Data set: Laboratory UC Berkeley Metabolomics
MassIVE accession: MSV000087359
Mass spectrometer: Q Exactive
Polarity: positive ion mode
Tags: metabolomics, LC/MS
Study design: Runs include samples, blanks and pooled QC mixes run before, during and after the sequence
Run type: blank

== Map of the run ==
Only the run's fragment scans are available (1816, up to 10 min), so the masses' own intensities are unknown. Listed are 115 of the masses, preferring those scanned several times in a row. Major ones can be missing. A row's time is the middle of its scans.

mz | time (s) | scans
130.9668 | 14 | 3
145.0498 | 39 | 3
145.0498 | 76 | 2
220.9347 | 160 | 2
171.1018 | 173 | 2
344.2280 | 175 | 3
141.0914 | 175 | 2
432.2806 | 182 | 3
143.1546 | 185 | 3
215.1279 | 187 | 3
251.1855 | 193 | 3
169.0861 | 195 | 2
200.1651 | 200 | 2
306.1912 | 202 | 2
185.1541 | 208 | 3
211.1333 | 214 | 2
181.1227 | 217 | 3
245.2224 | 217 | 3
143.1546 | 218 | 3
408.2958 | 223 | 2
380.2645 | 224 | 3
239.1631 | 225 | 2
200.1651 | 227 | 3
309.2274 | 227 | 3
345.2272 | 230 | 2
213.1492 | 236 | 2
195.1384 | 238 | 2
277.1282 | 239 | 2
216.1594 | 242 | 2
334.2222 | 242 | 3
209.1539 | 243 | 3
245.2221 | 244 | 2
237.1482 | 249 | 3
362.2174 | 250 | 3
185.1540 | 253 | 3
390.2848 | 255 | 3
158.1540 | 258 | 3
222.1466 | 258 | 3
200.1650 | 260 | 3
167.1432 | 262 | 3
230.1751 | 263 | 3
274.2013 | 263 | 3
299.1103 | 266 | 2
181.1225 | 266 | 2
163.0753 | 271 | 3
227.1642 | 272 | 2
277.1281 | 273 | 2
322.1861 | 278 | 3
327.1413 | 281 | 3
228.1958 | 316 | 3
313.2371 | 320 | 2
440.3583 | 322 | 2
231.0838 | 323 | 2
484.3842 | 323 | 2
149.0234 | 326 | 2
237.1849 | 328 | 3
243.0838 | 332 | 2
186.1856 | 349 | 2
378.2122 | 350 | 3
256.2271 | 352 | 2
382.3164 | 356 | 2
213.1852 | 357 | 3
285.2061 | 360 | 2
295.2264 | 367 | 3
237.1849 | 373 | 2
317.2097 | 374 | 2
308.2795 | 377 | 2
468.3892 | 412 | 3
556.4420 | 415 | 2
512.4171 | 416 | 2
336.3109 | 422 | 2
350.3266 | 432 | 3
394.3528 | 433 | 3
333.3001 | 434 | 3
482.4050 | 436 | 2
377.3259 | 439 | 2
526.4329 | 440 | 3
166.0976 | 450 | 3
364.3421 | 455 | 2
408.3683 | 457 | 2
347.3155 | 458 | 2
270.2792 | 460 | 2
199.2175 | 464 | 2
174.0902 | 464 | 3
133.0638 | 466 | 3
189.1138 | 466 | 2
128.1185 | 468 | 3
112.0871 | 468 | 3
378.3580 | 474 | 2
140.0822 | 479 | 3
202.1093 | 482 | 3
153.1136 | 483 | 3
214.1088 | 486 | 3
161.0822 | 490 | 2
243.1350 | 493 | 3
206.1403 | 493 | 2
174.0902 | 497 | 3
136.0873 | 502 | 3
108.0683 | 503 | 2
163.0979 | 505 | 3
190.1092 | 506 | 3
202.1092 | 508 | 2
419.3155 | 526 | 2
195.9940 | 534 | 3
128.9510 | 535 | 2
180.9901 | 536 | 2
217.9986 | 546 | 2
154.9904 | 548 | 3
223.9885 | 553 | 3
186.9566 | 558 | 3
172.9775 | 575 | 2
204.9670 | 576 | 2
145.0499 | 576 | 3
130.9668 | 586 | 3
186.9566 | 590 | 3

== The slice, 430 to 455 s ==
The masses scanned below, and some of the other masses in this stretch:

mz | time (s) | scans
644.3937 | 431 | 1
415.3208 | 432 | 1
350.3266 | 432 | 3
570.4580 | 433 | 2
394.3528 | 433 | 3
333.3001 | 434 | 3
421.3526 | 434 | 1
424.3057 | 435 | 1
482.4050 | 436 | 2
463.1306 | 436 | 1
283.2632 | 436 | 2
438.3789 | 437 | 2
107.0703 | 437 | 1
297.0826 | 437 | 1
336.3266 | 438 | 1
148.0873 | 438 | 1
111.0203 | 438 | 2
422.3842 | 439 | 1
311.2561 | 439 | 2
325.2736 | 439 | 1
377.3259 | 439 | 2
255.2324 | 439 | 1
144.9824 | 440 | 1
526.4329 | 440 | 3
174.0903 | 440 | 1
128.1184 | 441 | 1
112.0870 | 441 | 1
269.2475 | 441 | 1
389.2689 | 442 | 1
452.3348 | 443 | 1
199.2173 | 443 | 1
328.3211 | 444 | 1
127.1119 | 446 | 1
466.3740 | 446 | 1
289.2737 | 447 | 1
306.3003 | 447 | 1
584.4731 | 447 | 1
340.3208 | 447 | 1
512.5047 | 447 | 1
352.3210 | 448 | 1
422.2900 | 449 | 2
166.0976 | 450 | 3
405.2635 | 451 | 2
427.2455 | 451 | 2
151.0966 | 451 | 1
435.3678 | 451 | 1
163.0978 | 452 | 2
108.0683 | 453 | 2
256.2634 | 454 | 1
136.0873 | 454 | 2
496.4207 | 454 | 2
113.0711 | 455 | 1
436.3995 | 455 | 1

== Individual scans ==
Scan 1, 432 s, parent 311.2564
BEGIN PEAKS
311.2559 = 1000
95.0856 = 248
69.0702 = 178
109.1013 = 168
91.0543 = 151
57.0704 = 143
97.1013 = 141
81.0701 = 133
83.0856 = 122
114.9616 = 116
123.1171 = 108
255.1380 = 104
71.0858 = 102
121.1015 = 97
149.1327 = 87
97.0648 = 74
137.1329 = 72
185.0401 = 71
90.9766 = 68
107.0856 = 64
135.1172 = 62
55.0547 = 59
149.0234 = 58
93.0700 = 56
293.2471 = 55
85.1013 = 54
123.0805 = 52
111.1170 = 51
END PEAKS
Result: Mass differences fit H2O to 293.2471. Fragments with one fitting formula: 149.1327 C11H17+, 123.1171 C9H15+, 123.0805 C8H11O+, 121.1015 C9H13+, 111.1170 C8H15+, 109.1013 C8H13+, 107.0856 C8H11+, 97.1013 C7H13+, 97.0648 C6H9O+, 95.0856 C7H11+, 93.0700 C7H9+, 91.0543 C7H7+, 85.1013 C6H13+, 83.0856 C6H11+, 81.0701 C6H9+, 71.0858 C5H11+, 69.0702 C5H9+, 57.0704 C4H9+, 55.0547 C4H7+. Commonly read as 91.0543 (benzyl or tropylium), though other structures fit. No confident formula. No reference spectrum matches.

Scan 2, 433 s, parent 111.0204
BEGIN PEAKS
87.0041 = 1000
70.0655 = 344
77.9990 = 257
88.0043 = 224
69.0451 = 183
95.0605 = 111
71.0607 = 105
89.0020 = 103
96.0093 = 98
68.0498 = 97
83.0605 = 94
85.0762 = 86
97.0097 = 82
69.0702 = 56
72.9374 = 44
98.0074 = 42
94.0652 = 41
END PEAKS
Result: No confident formula. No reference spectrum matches.

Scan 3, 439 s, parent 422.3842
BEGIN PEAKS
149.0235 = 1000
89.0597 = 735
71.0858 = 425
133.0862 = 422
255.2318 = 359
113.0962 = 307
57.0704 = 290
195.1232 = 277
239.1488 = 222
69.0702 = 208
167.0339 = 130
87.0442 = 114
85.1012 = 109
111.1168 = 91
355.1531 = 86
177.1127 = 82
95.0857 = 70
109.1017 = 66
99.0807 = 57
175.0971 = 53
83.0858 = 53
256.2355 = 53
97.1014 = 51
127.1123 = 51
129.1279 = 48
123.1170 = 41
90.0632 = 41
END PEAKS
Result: Tentative composition C23H52NO5+. Estimated probability 0.51.
Peak formulas, by exact mass: m/z 57.0704 C4H9+ | m/z 69.0702 C5H9+ | m/z 71.0858 C5H11+ | m/z 83.0858 C6H11+ | m/z 85.1012 C6H13+ | m/z 87.0442 C4H7O2+ | m/z 95.0857 C7H11+ | m/z 97.1014 C7H13+ | m/z 99.0807 C6H11O+ | m/z 109.1017 C8H13+ | m/z 111.1168 C8H15+ | m/z 113.0962 C7H13O+ | m/z 123.1170 C9H15+ | m/z 127.1123 C8H15O+ | m/z 129.1279 C8H17O+ | m/z 175.0971 C8H15O4+ | m/z 195.1232 C8H19O5+

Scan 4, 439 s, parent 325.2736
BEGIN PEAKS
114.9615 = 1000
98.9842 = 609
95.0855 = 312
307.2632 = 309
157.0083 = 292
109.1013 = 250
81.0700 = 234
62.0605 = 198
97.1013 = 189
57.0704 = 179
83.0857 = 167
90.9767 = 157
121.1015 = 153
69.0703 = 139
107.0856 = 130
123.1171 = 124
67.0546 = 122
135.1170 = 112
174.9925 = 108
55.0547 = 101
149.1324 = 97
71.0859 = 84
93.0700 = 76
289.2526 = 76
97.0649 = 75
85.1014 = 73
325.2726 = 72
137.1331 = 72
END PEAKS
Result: Ion formula C20H37O3+; adduct and structure open. Estimated probability 0.97.
Peak formulas, by exact mass: m/z 55.0547 C4H7+ | m/z 57.0704 C4H9+ | m/z 67.0546 C5H7+ | m/z 69.0703 C5H9+ | m/z 71.0859 C5H11+ | m/z 81.0700 C6H9+ | m/z 83.0857 C6H11+ | m/z 85.1014 C6H13+ | m/z 93.0700 C7H9+ | m/z 95.0855 C7H11+ | m/z 97.0649 C6H9O+ | m/z 97.1013 C7H13+ | m/z 107.0856 C8H11+ | m/z 109.1013 C8H13+ | m/z 121.1015 C9H13+ | m/z 123.1171 C9H15+ | m/z 135.1170 C10H15+ | m/z 137.1331 C10H17+ | m/z 149.1324 C11H17+ | m/z 289.2526 C20H33O+ loss of 2 H2O | m/z 307.2632 C20H35O2+ loss of H2O | m/z 325.2726 C20H37O3+ (precursor)

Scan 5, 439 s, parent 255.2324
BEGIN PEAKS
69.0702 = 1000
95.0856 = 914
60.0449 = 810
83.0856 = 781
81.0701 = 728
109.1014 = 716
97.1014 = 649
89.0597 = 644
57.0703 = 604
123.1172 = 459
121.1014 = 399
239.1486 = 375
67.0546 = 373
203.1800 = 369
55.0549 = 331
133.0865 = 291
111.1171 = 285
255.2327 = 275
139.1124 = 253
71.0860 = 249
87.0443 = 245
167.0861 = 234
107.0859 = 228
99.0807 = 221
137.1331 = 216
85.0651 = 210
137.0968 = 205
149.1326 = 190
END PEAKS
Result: Ion formula C16H31O2+; adduct and structure open. Estimated probability 1.00.
Peak formulas, by exact mass: m/z 55.0549 C4H7+ | m/z 57.0703 C4H9+ | m/z 67.0546 C5H7+ | m/z 69.0702 C5H9+ | m/z 71.0860 C5H11+ | m/z 81.0701 C6H9+ | m/z 83.0856 C6H11+ | m/z 85.0651 C5H9O+ | m/z 87.0443 C4H7O2+ | m/z 95.0856 C7H11+ | m/z 97.1014 C7H13+ | m/z 99.0807 C6H11O+ | m/z 107.0859 C8H11+ | m/z 109.1014 C8H13+ | m/z 111.1171 C8H15+ | m/z 121.1014 C9H13+ | m/z 123.1172 C9H15+ | m/z 137.0968 C9H13O+ | m/z 137.1331 C10H17+ | m/z 139.1124 C9H15O+ | m/z 203.1800 C15H23+ | m/z 255.2327 C16H31O2+ (precursor)

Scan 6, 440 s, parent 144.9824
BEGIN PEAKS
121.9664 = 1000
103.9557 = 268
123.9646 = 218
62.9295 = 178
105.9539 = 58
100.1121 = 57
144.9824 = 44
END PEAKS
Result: Likely inorganic or metal-containing ion. Estimated probability 0.80.

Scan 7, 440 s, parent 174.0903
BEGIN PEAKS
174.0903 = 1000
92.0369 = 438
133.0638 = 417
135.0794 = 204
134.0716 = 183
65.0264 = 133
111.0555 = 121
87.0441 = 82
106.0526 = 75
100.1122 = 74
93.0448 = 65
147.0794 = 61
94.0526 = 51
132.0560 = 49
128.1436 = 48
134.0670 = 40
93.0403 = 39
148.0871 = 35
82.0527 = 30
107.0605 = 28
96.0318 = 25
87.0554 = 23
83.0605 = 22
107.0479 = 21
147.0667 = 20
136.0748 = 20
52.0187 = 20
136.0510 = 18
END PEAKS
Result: Mass differences fit HCN to 147.0794. Fragments with one fitting formula: 134.0716 C7H8N3+, 132.0560 C7H6N3+, 107.0605 C6H7N2+, 100.1122 C6H14N+. No confident formula. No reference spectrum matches.

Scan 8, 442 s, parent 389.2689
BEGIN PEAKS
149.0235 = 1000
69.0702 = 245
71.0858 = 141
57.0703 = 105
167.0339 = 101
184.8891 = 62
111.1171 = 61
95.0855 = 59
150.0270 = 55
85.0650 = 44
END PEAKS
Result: C24H37O4+; most likely C24H36O4 as [M+H]+. No structure assigned. Estimated probability 0.86. Class: Benzene and substituted derivatives.
Chance of each structure for C24H36O4 [M+H]+: 2-O-(2-cyclohexylethyl) 1-O-octyl benzene-1,2-dicarboxylate, CCCCCCCCOC(=O)c1ccccc1C(=O)OCCC1CCCCC1 (13%) | CCCCC(CC)COC(=O)c1ccccc1C(=O)OCCC1CCCCC1 (13%) | 2-O-(2-ethylcyclohexyl) 1-O-octyl benzene-1,2-dicarboxylate, CCCCCCCCOC(=O)c1ccccc1C(=O)OC1CCCCC1CC (5%) | not listed (69%)
Peak formulas, by exact mass: m/z 57.0703 C4H9+ | m/z 69.0702 C5H9+ | m/z 71.0858 C5H11+ | m/z 85.0650 C5H9O+ | m/z 95.0855 C7H11+ | m/z 111.1171 C8H15+ | m/z 149.0235 C8H5O3+ | m/z 167.0339 C8H7O4+

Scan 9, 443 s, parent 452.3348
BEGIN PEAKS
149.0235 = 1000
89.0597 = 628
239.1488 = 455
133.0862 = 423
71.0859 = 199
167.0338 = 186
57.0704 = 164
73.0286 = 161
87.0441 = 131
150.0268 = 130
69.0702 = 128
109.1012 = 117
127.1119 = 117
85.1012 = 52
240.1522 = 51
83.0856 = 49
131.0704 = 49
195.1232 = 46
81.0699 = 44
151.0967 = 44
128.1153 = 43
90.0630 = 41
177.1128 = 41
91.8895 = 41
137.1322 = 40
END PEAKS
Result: Fragments with one fitting formula: 167.0338 C8H7O4+, 133.0862 C6H13O3+, 127.1119 C8H15O+, 109.1012 C8H13+, 89.0597 C4H9O2+, 87.0441 C4H7O2+, 85.1012 C6H13+, 73.0286 C3H5O2+, 71.0859 C5H11+, 69.0702 C5H9+, 57.0704 C4H9+. Commonly read as 133.0862 (polyethylene glycol unit), 89.0597 (polyethylene glycol unit), though other structures fit. No confident formula. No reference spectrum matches.

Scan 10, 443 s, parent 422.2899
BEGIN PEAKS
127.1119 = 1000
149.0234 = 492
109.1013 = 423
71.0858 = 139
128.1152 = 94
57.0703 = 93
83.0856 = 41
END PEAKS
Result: Tentative composition C24H40NO5+. Estimated probability 0.86.
Peak formulas, by exact mass: m/z 57.0703 C4H9+ | m/z 71.0858 C5H11+ | m/z 83.0856 C6H11+ | m/z 109.1013 C8H13+ | m/z 127.1119 C8H15O+ | m/z 149.0234 C8H5O3+

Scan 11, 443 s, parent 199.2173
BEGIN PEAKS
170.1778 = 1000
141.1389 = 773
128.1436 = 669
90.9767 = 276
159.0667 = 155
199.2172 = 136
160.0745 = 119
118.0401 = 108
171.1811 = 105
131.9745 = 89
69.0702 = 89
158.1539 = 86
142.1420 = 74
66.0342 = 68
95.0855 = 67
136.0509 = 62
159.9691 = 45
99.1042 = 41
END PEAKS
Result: Fragments with one fitting formula: 141.1389 C8H17N2+, 128.1436 C8H18N+, 69.0702 C5H9+. Tentative formulas, best first: C12H27N2+ 0.28. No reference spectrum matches.

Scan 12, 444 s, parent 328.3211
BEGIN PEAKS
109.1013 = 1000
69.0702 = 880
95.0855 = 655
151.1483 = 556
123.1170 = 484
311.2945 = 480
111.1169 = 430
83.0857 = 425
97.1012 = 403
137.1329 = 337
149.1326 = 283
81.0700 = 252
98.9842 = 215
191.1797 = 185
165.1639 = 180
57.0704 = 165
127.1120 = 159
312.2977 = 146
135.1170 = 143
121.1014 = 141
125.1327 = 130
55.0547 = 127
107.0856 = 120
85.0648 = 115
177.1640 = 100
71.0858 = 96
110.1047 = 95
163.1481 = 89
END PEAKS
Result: C20H42NO2+; most likely C20H38O2 as [M+NH4]+. No structure assigned. Estimated probability 0.96.
Peak formulas, by exact mass: m/z 55.0547 C4H7+ | m/z 57.0704 C4H9+ | m/z 69.0702 C5H9+ | m/z 71.0858 C5H11+ | m/z 81.0700 C6H9+ | m/z 83.0857 C6H11+ | m/z 85.0648 C5H9O+ | m/z 95.0855 C7H11+ | m/z 97.1012 C7H13+ | m/z 107.0856 C8H11+ | m/z 109.1013 C8H13+ | m/z 111.1169 C8H15+ | m/z 121.1014 C9H13+ | m/z 123.1170 C9H15+ | m/z 125.1327 C9H17+ | m/z 127.1120 C8H15O+ | m/z 135.1170 C10H15+ | m/z 137.1329 C10H17+ | m/z 149.1326 C11H17+ | m/z 151.1483 C11H19+ | m/z 163.1481 C12H19+ | m/z 165.1639 C12H21+ | m/z 177.1640 C13H21+ | m/z 311.2945 C20H39O2+ loss of NH3

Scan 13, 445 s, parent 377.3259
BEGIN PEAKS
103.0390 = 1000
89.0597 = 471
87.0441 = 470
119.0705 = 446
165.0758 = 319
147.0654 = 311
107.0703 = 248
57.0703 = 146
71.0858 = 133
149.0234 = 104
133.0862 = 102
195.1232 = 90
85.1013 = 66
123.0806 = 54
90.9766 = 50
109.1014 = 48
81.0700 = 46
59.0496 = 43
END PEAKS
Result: C21H45O5+; most likely C21H44O5 as [M+H]+. No structure assigned. Estimated probability 0.92. Class: Organooxygen compounds. A better scan would help confirm this.
Chance of each structure for C21H44O5 [M+H]+: 2-[2-[2-(2-tridecoxyethoxy)ethoxy]ethoxy]ethanol, CCCCCCCCCCCCCOCCOCCOCCOCCO (42%) | 2-[2-[2-[2-(11-methyldodecoxy)ethoxy]ethoxy]ethoxy]ethanol, CC(C)CCCCCCCCCCOCCOCCOCCOCCO (3%) | not listed (55%)
Peak formulas, by exact mass: m/z 57.0703 C4H9+ | m/z 59.0496 C3H7O+ | m/z 71.0858 C5H11+ | m/z 81.0700 C6H9+ | m/z 85.1013 C6H13+ | m/z 87.0441 C4H7O2+ | m/z 103.0390 C4H7O3+ | m/z 107.0703 C4H11O3+ | m/z 109.1014 C8H13+ | m/z 119.0705 C5H11O3+ | m/z 123.0806 C8H11O+ | m/z 147.0654 C6H11O4+ | m/z 165.0758 C6H13O5+ | m/z 195.1232 C8H19O5+

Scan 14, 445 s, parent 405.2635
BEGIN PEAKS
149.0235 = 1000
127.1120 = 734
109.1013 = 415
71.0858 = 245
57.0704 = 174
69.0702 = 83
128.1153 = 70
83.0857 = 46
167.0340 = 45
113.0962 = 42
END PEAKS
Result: C24H37O5+; most likely C24H36O5 as [M+H]+. No structure assigned. Estimated probability 0.96.
Peak formulas, by exact mass: m/z 57.0704 C4H9+ | m/z 69.0702 C5H9+ | m/z 71.0858 C5H11+ | m/z 83.0857 C6H11+ | m/z 109.1013 C8H13+ | m/z 113.0962 C7H13O+ | m/z 127.1120 C8H15O+ | m/z 149.0235 C8H5O3+ | m/z 167.0340 C8H7O4+

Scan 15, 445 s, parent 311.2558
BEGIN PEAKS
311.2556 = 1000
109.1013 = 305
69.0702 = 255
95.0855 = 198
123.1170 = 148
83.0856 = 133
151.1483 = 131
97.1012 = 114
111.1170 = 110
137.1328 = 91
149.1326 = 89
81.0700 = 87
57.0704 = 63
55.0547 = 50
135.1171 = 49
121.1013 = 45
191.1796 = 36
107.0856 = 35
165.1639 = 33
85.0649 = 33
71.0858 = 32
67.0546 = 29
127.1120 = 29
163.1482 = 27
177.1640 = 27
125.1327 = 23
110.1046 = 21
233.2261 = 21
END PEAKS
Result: C17H36NaO3+; most likely C17H36O3 as [M+Na]+. No structure assigned. This ion alone may not settle the call. Estimated probability 0.91.
Peak formulas, by exact mass: m/z 55.0547 C4H7+ | m/z 57.0704 C4H9+ | m/z 67.0546 C5H7+ | m/z 69.0702 C5H9+ | m/z 71.0858 C5H11+ | m/z 81.0700 C6H9+ | m/z 83.0856 C6H11+ | m/z 85.0649 C5H9O+ | m/z 95.0855 C7H11+ | m/z 97.1012 C7H13+ | m/z 107.0856 C8H11+ | m/z 109.1013 C8H13+ | m/z 111.1170 C8H15+ | m/z 121.1013 C9H13+ | m/z 123.1170 C9H15+ | m/z 125.1327 C9H17+ | m/z 127.1120 C8H15O+ | m/z 135.1171 C10H15+ | m/z 137.1328 C10H17+ | m/z 149.1326 C11H17+ | m/z 151.1483 C11H19+ | m/z 163.1482 C12H19+ | m/z 165.1639 C12H21+ | m/z 191.1796 C14H23+ | m/z 233.2261 C17H29+ | m/z 311.2556 C17H36NaO3+ (precursor)

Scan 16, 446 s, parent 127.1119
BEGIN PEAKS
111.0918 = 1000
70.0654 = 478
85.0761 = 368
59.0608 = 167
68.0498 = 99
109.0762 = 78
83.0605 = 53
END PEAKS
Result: Fragments with one fitting formula: 111.0918 C6H11N2+, 85.0761 C4H9N2+, 83.0605 C4H7N2+, 70.0654 C4H8N+, 68.0498 C4H6N+, 59.0608 C2H7N2+. Commonly read as 70.0654 (proline immonium), though other structures fit. No confident formula. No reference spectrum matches.

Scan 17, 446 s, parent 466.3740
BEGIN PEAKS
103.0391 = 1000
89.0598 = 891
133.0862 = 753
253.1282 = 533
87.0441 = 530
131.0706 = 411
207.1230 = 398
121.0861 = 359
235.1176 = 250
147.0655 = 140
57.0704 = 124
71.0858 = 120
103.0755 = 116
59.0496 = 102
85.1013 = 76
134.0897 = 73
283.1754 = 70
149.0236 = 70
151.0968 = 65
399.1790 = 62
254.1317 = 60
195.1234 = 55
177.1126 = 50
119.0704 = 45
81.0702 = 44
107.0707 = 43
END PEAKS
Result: C24H52NO7+; most likely C24H48O7 as [M+NH4]+. No structure assigned. Estimated probability 0.82.
Peak formulas, by exact mass: m/z 57.0704 C4H9+ | m/z 59.0496 C3H7O+ | m/z 71.0858 C5H11+ | m/z 81.0702 C6H9+ | m/z 85.1013 C6H13+ | m/z 87.0441 C4H7O2+ | m/z 103.0391 C4H7O3+ | m/z 103.0755 C5H11O2+ | m/z 107.0707 C4H11O3+ | m/z 119.0704 C5H11O3+ | m/z 121.0861 C5H13O3+ | m/z 131.0706 C6H11O3+ | m/z 147.0655 C6H11O4+ | m/z 151.0968 C6H15O4+ | m/z 195.1234 C8H19O5+ | m/z 207.1230 C9H19O5+ | m/z 235.1176 C10H19O6+ | m/z 253.1282 C10H21O7+ | m/z 283.1754 C12H27O7+

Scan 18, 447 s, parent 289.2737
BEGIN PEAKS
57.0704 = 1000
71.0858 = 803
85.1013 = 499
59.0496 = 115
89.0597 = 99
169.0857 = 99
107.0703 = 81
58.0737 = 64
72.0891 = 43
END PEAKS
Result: C17H37O3+; most likely C17H36O3 as [M+H]+. No structure assigned. Estimated probability 0.96. Class: Organooxygen compounds.
Chance of each structure for C17H36O3 [M+H]+: 2-(2-tridecoxyethoxy)ethanol, CCCCCCCCCCCCCOCCOCCO (27%) | not listed (73%)
Peak formulas, by exact mass: m/z 57.0704 C4H9+ | m/z 59.0496 C3H7O+ | m/z 71.0858 C5H11+ | m/z 85.1013 C6H13+ | m/z 107.0703 C4H11O3+

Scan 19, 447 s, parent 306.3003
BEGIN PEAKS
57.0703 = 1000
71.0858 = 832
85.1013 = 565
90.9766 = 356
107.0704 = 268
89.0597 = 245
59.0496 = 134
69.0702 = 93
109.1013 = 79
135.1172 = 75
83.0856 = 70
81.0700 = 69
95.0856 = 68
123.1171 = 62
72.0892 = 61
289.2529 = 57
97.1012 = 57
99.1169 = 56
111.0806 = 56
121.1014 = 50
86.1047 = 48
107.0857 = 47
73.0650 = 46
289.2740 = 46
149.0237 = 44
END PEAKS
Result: Elutes with scan 18, and together they fit one molecule, C17H36O3, as [M+H]+ there and [M+NH4]+ here. So this ion is probably C17H40NO3+.
Chance of each structure for C17H36O3 [M+NH4]+: 2-(2-tridecoxyethoxy)ethanol, CCCCCCCCCCCCCOCCOCCO (16%) | not listed (84%)
Peak formulas, by exact mass: m/z 57.0703 C4H9+ | m/z 59.0496 C3H7O+ | m/z 69.0702 C5H9+ | m/z 71.0858 C5H11+ | m/z 73.0650 C4H9O+ | m/z 81.0700 C6H9+ | m/z 83.0856 C6H11+ | m/z 85.1013 C6H13+ | m/z 95.0856 C7H11+ | m/z 97.1012 C7H13+ | m/z 99.1169 C7H15+ | m/z 107.0704 C4H11O3+ | m/z 107.0857 C8H11+ | m/z 109.1013 C8H13+ | m/z 111.0806 C7H11O+ | m/z 121.1014 C9H13+ | m/z 123.1171 C9H15+ | m/z 135.1172 C10H15+ | m/z 289.2740 C17H37O3+ loss of NH3

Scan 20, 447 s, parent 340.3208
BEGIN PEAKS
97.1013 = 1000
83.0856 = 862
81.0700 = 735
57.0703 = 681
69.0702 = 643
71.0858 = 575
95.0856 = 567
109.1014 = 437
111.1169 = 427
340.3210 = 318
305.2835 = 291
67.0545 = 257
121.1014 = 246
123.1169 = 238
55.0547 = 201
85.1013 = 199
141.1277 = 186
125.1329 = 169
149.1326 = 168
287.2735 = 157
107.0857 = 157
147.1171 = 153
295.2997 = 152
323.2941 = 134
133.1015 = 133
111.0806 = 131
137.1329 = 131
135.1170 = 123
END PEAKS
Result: Ion formula C21H42NO2+; adduct and structure open. Estimated probability 0.99.
Peak formulas, by exact mass: m/z 55.0547 C4H7+ | m/z 57.0703 C4H9+ | m/z 67.0545 C5H7+ | m/z 69.0702 C5H9+ | m/z 71.0858 C5H11+ | m/z 81.0700 C6H9+ | m/z 83.0856 C6H11+ | m/z 85.1013 C6H13+ | m/z 95.0856 C7H11+ | m/z 97.1013 C7H13+ | m/z 107.0857 C8H11+ | m/z 109.1014 C8H13+ | m/z 111.0806 C7H11O+ | m/z 111.1169 C8H15+ | m/z 121.1014 C9H13+ | m/z 123.1169 C9H15+ | m/z 125.1329 C9H17+ | m/z 133.1015 C10H13+ | m/z 135.1170 C10H15+ | m/z 137.1329 C10H17+ | m/z 141.1277 C9H17O+ | m/z 147.1171 C11H15+ | m/z 149.1326 C11H17+ | m/z 287.2735 C21H35+ loss of 2 H2O + NH3 | m/z 295.2997 C20H39O+ loss of CH3NO | m/z 305.2835 C21H37O+ loss of H2O + NH3 | m/z 323.2941 C21H39O2+ loss of NH3 | m/z 340.3210 C21H42NO2+ (precursor)

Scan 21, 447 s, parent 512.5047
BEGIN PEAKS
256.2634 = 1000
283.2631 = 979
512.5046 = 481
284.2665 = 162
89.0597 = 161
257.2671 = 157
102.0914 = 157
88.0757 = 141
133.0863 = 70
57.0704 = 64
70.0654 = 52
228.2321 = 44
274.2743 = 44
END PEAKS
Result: Ion formula C32H66NO3+; adduct and structure open. Estimated probability 0.99.
Peak formulas, by exact mass: m/z 57.0704 C4H9+ | m/z 70.0654 C4H8N+ | m/z 88.0757 C4H10NO+ | m/z 102.0914 C5H12NO+ | m/z 228.2321 C14H30NO+ | m/z 256.2634 C16H34NO+ | m/z 274.2743 C16H36NO2+ | m/z 283.2631 C18H35O2+ | m/z 512.5046 C32H66NO3+ (precursor)

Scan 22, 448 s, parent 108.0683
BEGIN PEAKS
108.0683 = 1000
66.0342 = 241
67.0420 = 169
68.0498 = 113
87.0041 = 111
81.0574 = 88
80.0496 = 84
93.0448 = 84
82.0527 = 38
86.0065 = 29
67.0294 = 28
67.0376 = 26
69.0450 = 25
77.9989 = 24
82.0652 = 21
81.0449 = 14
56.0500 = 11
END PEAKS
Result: Mass differences fit HCN to 81.0574. Fragments with one fitting formula: 93.0448 C5H5N2+, 81.0449 C4H5N2+, 80.0496 C5H6N+, 69.0450 C3H5N2+, 68.0498 C4H6N+, 67.0294 C3H3N2+, 66.0342 C4H4N+. No confident formula. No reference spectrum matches.

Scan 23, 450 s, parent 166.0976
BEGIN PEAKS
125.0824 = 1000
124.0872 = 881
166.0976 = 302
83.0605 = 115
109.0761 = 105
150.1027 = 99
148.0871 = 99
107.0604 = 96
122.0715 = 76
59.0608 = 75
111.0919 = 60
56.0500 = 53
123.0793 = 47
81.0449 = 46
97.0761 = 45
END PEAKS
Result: C8H12N3O+; most likely C8H11N3O as [M+H]+. No structure assigned. A better scan would help confirm this. Estimated probability 0.84.
Chance of each structure for C8H11N3O [M+H]+: N-(2,5-dimethylpyrimidin-4-yl)acetamide, CC(=O)Nc1nc(C)ncc1C (in silico) (8%) | CC(=O)Nc1cnc(C)nc1C (in silico) (4%) | CC(=O)Nc1nc(C)cnc1C (in silico) (3%) | not listed (85%)
Peak formulas, by exact mass: m/z 56.0500 C3H6N+ | m/z 59.0608 C2H7N2+ | m/z 81.0449 C4H5N2+ loss of C4H7NO | m/z 83.0605 C4H7N2+ loss of C4H5NO | m/z 97.0761 C5H9N2+ loss of C3H3NO | m/z 107.0604 C6H7N2+ loss of C2H5NO | m/z 109.0761 C6H9N2+ loss of C2H3NO | m/z 111.0919 C6H11N2+ loss of C2HNO | m/z 122.0715 C6H8N3+ loss of C2H4O | m/z 124.0872 C6H10N3+ loss of C2H2O | m/z 148.0871 C8H10N3+ loss of H2O | m/z 166.0976 C8H12N3O+ (precursor)

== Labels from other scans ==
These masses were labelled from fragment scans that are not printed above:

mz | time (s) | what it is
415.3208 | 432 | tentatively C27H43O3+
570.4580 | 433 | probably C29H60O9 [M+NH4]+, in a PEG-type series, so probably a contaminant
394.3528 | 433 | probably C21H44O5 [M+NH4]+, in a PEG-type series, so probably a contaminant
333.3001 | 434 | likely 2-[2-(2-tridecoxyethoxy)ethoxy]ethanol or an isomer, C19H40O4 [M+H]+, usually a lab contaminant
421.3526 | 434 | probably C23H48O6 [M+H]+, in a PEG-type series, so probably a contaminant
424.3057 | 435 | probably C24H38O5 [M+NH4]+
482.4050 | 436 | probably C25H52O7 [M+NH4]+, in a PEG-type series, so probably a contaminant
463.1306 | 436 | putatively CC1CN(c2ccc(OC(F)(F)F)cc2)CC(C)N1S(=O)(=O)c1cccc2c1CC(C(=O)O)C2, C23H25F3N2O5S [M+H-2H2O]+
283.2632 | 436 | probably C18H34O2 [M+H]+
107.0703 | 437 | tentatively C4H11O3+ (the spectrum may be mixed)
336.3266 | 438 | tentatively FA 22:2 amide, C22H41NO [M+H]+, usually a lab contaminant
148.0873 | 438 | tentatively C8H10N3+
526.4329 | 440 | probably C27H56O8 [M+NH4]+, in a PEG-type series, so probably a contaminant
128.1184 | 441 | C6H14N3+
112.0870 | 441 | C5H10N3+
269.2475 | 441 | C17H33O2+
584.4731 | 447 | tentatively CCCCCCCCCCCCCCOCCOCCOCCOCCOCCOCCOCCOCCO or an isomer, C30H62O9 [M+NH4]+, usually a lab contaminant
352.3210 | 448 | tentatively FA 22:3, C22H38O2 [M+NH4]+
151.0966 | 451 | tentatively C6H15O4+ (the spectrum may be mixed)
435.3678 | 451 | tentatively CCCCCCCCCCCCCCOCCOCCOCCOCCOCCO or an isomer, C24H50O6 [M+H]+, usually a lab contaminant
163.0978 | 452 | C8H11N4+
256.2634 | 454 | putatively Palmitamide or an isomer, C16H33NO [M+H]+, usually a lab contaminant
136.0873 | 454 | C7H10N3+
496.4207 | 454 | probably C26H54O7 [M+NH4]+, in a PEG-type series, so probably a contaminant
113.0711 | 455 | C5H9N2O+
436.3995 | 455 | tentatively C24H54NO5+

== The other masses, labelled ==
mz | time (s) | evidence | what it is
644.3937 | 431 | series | likely an ethoxylated polymer, in a series with steps of C2H4O
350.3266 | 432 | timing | probably [M+NH4]+ of the molecule that gives 333.3001 (likely 2-[2-(2-tridecoxyethoxy)ethoxy]ethanol or an isomer), usually a lab contaminant
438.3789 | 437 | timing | probably [M+NH4]+ of the molecule that gives 421.3526 (C23H48O6), in a PEG-type series, so probably a contaminant
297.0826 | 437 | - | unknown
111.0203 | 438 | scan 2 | unknown
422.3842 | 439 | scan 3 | tentatively C23H52NO5+
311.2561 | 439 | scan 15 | probably C17H36O3 [M+Na]+
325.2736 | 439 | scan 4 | C20H37O3+
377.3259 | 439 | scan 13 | probably C21H44O5 [M+H]+, in a PEG-type series, so probably a contaminant
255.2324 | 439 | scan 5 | C16H31O2+
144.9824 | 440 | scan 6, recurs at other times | probably an inorganic or metal-containing ion (perhaps background, or a peak's tail)
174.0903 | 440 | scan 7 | unknown
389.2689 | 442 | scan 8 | probably C24H36O4 [M+H]+
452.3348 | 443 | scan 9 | unknown
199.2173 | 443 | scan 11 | unknown
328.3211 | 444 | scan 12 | probably C20H38O2 [M+NH4]+
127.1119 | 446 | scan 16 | unknown
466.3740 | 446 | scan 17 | probably C24H48O7 [M+NH4]+
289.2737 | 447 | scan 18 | probably C17H36O3 [M+H]+, in a PEG-type series, so probably a contaminant
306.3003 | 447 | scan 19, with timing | probably [M+NH4]+ of the molecule that gives 289.2737 (C17H36O3), in a PEG-type series, so probably a contaminant
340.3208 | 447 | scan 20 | C21H42NO2+
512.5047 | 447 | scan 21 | C32H66NO3+
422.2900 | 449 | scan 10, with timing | probably [M+NH4]+ of the molecule that gives 405.2635 (C24H36O5)
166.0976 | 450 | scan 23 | probably C8H11N3O [M+H]+
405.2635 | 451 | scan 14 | probably C24H36O5 [M+H]+
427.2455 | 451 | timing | probably [M+Na]+ of the molecule that gives 405.2635 (C24H36O5)
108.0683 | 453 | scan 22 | unknown

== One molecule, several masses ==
- At 434 s, 2 masses probably come from one molecule, likely 2-[2-(2-tridecoxyethoxy)ethoxy]ethanol or an isomer (C19H40O4), usually a lab contaminant: 333.3001 [M+H]+ and 350.3266 [M+NH4]+.
- At 434 s, 2 masses probably come from one molecule, C23H48O6, in a PEG-type series, so probably a contaminant: 421.3526 [M+H]+ and 438.3789 [M+NH4]+.
- At 447 s, 2 masses probably come from one molecule, C17H36O3, in a PEG-type series, so probably a contaminant: 289.2737 [M+H]+ and 306.3003 [M+NH4]+.
- At 451 s, 3 masses probably come from one molecule, C24H36O5: 405.2635 [M+H]+, 427.2455 [M+Na]+ and 422.2900 [M+NH4]+.